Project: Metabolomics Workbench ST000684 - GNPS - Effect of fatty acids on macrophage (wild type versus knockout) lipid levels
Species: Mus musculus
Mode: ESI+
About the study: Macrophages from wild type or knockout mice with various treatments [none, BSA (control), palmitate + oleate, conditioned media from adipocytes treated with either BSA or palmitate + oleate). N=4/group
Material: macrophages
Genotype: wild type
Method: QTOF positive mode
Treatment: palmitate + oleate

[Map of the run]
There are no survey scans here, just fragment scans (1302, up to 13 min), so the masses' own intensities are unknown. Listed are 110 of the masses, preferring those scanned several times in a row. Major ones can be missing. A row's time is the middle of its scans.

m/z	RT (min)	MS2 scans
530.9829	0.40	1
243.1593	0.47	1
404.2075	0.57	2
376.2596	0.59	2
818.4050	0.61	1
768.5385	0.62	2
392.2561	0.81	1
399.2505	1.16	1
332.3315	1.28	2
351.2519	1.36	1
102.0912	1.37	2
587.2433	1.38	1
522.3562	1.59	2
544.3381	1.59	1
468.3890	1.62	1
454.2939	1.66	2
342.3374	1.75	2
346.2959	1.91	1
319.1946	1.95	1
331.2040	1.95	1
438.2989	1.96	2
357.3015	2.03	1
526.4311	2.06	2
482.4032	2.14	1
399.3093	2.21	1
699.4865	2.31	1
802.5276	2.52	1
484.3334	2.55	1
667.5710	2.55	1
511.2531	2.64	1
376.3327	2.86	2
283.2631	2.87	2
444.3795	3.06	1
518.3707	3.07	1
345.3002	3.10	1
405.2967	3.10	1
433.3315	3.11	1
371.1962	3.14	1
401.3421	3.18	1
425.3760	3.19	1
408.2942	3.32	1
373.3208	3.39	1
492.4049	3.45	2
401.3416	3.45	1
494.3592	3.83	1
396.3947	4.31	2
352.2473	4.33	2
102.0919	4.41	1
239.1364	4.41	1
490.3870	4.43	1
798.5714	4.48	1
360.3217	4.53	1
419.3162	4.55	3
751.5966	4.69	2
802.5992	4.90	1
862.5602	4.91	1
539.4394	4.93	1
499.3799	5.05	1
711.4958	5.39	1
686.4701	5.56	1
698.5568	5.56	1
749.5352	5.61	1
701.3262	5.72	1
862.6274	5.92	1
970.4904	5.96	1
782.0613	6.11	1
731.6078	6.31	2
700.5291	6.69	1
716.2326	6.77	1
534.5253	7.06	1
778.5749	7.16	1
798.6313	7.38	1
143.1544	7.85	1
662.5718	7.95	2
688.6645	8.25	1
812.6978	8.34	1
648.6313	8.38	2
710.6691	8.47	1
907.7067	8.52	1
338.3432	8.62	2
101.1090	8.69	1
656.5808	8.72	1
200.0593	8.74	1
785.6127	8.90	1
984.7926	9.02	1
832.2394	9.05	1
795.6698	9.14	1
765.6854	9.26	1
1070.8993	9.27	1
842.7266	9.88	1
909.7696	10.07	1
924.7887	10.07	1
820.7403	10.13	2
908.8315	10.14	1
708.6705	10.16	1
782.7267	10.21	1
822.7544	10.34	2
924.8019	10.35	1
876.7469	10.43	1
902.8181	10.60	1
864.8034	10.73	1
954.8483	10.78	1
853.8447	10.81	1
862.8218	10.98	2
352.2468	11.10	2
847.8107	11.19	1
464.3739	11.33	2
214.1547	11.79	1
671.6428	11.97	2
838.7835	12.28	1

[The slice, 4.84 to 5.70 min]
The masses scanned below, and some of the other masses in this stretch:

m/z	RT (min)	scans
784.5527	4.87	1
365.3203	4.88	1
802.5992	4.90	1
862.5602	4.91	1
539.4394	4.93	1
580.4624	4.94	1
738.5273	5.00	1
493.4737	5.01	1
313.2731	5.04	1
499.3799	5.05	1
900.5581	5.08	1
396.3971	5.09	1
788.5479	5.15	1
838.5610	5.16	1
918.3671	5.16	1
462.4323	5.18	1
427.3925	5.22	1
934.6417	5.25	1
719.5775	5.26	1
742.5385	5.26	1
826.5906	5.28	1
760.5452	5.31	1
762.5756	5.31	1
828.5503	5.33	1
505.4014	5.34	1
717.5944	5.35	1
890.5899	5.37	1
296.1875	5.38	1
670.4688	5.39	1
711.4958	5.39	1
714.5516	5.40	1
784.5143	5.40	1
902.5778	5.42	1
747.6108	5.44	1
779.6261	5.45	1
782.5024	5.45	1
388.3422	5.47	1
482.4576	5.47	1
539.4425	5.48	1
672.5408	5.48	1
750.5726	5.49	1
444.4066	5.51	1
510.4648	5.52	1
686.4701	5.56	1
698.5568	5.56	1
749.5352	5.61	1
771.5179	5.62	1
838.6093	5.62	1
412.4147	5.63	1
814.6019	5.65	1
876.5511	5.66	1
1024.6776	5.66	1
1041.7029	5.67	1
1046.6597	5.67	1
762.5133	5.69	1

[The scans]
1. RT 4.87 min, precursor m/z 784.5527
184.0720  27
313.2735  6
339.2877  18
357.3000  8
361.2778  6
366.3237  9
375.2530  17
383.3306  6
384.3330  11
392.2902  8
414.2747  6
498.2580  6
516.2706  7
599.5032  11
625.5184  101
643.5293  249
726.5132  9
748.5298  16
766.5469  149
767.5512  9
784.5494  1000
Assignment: Best ion formula, uncertain: C43H79NO9P+. This scan alone may not settle the call.
Peak assignments:
  339.2877 C21H39O3+
  375.2530 C23H35O4+
  599.5032 C39H67O4+
  643.5293 C41H71O5+
  748.5298 C43H75NO7P+ (2 H2O lost)
  784.5494 C43H79NO9P+ (precursor)

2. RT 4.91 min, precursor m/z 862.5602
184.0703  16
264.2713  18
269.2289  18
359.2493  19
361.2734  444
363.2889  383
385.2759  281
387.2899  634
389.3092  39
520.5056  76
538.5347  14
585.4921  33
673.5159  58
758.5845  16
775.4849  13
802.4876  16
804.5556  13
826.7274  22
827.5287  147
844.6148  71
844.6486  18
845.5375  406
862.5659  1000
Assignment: Formula: undetermined. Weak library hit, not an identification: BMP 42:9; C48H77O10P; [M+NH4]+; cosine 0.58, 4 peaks.

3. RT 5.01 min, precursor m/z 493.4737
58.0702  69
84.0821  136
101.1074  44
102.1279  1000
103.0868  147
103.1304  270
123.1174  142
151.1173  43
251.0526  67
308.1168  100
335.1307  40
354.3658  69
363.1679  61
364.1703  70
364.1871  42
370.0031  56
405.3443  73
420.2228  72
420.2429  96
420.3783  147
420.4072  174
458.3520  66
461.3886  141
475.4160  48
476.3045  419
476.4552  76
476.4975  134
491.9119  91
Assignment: Fragments with one fitting formula: 123.1174 C9H15+, 103.0868 C4H11N2O+, 102.1279 C6H16N+. Formula: undetermined. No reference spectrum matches.

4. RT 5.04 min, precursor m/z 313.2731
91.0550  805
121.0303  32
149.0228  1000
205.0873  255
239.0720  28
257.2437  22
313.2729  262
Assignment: Best ion formula, uncertain: C19H37O3+. Possibly formed in the source.

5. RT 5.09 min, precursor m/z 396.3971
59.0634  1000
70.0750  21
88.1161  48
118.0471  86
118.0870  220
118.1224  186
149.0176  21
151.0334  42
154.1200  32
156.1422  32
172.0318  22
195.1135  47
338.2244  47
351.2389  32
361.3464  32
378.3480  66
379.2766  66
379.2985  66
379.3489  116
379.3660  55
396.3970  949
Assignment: Fragments with one fitting formula: 118.1224 C6H16NO+, 118.0870 C5H12NO2+. Formula: undetermined. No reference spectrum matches.

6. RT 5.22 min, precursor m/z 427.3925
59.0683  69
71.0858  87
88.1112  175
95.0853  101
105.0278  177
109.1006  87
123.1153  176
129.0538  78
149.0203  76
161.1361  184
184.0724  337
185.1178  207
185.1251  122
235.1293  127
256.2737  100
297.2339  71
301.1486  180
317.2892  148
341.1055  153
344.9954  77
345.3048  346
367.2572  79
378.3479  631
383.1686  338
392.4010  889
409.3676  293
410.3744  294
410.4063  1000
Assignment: Fragments with one fitting formula: 109.1006 C8H13+, 95.0853 C7H11+, 71.0858 C5H11+. Formula: undetermined. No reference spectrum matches.

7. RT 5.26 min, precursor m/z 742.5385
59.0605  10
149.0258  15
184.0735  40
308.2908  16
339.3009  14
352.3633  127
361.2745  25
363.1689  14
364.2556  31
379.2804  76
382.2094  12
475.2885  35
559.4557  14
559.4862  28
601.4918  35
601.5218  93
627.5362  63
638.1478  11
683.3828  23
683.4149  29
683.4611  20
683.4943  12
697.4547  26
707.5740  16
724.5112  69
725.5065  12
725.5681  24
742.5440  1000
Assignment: Precursor loses C2H8NO4P to 601.5218. Fragments with one fitting formula: 59.0605 C2H7N2+. Formula: undetermined. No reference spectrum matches.

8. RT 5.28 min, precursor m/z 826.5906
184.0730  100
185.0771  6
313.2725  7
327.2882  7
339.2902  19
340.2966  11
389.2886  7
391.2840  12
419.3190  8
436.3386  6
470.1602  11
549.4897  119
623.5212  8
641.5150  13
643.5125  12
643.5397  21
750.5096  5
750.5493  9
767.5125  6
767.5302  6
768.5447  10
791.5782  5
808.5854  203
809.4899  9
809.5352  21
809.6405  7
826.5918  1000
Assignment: Best ion formula, uncertain: C46H85NO9P+.
Peak assignments:
  184.0730 C5H15NO4P+
  339.2902 C21H39O3+
  391.2840 C24H39O4+
  549.4897 C35H65O4+
  808.5854 C46H83NO8P+ (H2O lost)
  826.5918 C46H85NO9P+ (precursor)

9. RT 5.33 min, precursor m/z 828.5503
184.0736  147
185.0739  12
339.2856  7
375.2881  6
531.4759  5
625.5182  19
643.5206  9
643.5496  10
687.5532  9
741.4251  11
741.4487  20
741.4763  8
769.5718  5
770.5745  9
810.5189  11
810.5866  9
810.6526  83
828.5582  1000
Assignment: [M+H]+ of PC 40:9, C48H78NO8P (rule-based lipid annotation). Only the total of carbons and double bonds is known.
Peak assignments:
  184.0736 C5H15NO4P+
  375.2881 C24H39O3+
  643.5206 C41H72O3P+
  741.4487 C43H66O8P+ (C5H13N lost)
  828.5582 C48H79NO8P+ (precursor)

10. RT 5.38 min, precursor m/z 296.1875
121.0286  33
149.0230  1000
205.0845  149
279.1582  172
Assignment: Likely Dibutyl phthalate, CCCCOC(=O)c1ccccc1C(=O)OCCCC or a close isomer (C16H22O4, [M+NH4]+).
Peak assignments:
  149.0230 C8H5O3+
  279.1582 C16H23O4+ (NH3 lost)
Candidates for C16H22O4 [M+NH4]+, with the chance of each:
  Dibutyl phthalate, CCCCOC(=O)c1ccccc1C(=O)OCCCC: 0.45
  Diisobutyl phthalate, CC(C)COC(=O)c1ccccc1C(=O)OCC(C)C: 0.03
  none of these: 0.52

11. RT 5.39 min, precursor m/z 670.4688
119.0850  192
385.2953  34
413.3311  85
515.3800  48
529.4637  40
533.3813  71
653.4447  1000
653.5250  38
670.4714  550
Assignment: Best ion formula, uncertain: C40H64NO7+.
Peak assignments:
  119.0850 C9H11+
  533.3813 C32H53O6+
  653.4447 C40H61O7+ (NH3 lost)
  670.4714 C40H64NO7+ (precursor)

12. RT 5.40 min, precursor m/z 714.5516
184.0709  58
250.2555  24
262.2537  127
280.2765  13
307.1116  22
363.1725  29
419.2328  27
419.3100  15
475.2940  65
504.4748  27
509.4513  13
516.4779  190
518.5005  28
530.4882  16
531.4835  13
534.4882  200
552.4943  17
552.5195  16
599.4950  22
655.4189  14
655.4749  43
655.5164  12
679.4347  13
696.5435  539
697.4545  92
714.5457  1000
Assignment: Precursor loses H2O to 696.5435, C6H12O6 to 534.4882. Formula: undetermined. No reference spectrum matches.

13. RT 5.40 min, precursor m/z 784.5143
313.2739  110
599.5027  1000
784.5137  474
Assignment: Composition C42H75NO10P+; not identified further. Likely class: Glycerophospholipids.
Peak assignments:
  313.2739 C19H37O3+
  599.5027 C39H67O4+
  784.5137 C42H75NO10P+ (precursor)

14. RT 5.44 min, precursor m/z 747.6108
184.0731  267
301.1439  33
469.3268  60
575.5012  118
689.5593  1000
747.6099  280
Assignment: Candidate ion formulas, none certain: C41H83N2O9+ 0.35. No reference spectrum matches.

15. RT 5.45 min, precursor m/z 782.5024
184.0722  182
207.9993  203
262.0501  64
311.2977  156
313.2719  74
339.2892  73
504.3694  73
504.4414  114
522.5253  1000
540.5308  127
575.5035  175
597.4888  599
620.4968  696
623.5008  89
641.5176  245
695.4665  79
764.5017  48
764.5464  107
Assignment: Probably PS 36:5, C42H72NO10P, as [M+H]+.
Peak assignments:
  339.2892 C21H39O3+
  504.3694 C30H50NO5+
  504.4414 C32H58NO3+
  522.5253 C34H68NO2+
  575.5035 C37H67O4+
  623.5008 C41H67O4+
  641.5176 C41H69O5+
  695.4665 C39H68O8P+ (C3H5NO2 lost)

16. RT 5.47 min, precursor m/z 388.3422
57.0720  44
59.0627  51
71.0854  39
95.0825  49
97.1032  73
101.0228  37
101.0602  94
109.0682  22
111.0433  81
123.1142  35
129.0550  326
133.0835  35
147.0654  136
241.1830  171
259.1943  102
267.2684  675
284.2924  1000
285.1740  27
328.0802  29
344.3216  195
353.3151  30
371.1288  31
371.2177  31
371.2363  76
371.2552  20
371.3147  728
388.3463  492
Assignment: Best ion formula, uncertain: C22H46NO4+. This scan alone may not settle the call.
Peak assignments:
  101.0602 C5H9O2+
  111.0433 C6H7O2+
  129.0550 C6H9O3+
  147.0654 C6H11O4+
  267.2684 C18H35O+
  371.3147 C22H43O4+ (NH3 lost)
  388.3463 C22H46NO4+ (precursor)

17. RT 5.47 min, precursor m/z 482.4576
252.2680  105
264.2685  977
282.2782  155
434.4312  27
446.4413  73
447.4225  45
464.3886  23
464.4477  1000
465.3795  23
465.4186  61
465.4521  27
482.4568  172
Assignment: [M+H]+ of Cer 18:1;O2/12:0, C30H59NO3 (rule-based lipid annotation).
Peak assignments:
  252.2680 C17H34N+
  264.2685 C18H34N+
  282.2782 C18H36NO+
  464.4477 C30H58NO2+ (H2O lost)
  482.4568 C30H60NO3+ (precursor)

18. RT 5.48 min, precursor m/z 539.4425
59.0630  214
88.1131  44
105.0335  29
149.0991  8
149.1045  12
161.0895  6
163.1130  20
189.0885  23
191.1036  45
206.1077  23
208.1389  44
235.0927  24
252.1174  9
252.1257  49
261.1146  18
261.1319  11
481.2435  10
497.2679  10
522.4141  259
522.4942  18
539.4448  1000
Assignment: Composition C31H59N2O5+; not identified further. Another ion of the same compound would help confirm this.
Peak assignments:
  88.1131 C5H14N+
  105.0335 C7H5O+
  191.1036 C7H15N2O4+
  522.4141 C31H56NO5+ (NH3 lost)
  539.4448 C31H59N2O5+ (precursor)

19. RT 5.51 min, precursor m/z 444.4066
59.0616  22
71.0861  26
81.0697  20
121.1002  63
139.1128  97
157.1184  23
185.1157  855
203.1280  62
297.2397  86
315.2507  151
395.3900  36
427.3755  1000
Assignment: Best ion formula, uncertain: C26H54NO4+. Another ion of the same compound would help confirm this.

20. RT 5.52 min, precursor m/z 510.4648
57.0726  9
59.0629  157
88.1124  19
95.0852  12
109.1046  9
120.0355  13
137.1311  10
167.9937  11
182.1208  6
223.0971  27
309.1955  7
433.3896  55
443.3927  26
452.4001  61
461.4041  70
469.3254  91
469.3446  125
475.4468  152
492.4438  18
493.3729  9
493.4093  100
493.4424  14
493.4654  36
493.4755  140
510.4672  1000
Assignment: Fragments with one fitting formula: 95.0852 C7H11+, 88.1124 C5H14N+. Formula: undetermined. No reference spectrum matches.

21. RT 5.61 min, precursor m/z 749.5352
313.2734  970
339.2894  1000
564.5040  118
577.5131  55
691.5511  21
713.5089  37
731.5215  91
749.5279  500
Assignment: Candidate ion formulas, none certain: C40H78O10P+ 0.86. Top candidate: [M+H]+ of C40H77O10P. If C40H78O10P+: assigned product ions: 731.5215 C40H76O9P+, 339.2894 C21H39O3+, 313.2734 C19H37O3+. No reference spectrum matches.

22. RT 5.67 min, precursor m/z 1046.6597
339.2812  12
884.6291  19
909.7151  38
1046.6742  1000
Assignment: Composition C52H97NNaO18+; not identified further. Another ion of the same compound would help confirm this.

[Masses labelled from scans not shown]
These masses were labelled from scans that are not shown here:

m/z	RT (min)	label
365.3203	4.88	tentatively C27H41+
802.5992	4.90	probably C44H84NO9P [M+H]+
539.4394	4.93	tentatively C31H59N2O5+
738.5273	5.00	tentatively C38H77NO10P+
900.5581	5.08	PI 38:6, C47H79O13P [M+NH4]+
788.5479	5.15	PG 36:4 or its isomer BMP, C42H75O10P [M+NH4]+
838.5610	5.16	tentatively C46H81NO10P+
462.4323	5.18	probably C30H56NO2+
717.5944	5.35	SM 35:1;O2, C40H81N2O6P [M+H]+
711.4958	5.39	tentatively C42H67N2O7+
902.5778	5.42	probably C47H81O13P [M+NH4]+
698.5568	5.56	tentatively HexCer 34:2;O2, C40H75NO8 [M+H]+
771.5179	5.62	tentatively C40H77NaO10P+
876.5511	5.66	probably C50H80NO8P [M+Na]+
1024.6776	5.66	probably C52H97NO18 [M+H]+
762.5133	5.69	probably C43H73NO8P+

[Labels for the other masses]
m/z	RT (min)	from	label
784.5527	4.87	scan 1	tentatively C43H79NO9P+
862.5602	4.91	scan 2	no label
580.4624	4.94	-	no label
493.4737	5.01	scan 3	no label
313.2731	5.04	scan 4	tentatively C19H37O3+
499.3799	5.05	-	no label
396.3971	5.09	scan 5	no label
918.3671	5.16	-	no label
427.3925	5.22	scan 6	no label
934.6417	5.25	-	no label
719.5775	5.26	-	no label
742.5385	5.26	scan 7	no label
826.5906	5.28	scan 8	tentatively C46H85NO9P+
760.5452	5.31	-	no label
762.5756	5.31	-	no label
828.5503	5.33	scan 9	PC 40:9, C48H78NO8P [M+H]+
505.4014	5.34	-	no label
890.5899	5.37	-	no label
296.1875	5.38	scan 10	likely Dibutyl phthalate or an isomer, C16H22O4 [M+NH4]+, usually a lab contaminant
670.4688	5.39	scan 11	tentatively C40H64NO7+
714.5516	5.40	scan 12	no label
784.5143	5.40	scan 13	C42H75NO10P+
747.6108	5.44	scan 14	no label
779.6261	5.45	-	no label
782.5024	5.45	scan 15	likely PS 36:5, C42H72NO10P [M+H]+
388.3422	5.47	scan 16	tentatively C22H46NO4+
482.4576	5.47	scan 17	Cer 18:1;O2/12:0, C30H59NO3 [M+H]+
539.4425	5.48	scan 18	probably C31H59N2O5+
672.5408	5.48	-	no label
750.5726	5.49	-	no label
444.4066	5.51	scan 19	tentatively C26H54NO4+
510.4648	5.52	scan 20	no label
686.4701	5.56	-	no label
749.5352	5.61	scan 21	no label
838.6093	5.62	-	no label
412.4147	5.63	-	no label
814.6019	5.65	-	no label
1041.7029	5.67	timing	probably [M+NH4]+ of the molecule that gives 1024.6776 (C52H97NO18)
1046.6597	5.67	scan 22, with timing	probably [M+Na]+ of the molecule that gives 1024.6776 (C52H97NO18)

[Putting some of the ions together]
- At 5.66 min, 3 masses probably come from one molecule, C52H97NO18: 1024.6776 [M+H]+, 1046.6597 [M+Na]+ and 1041.7029 [M+NH4]+.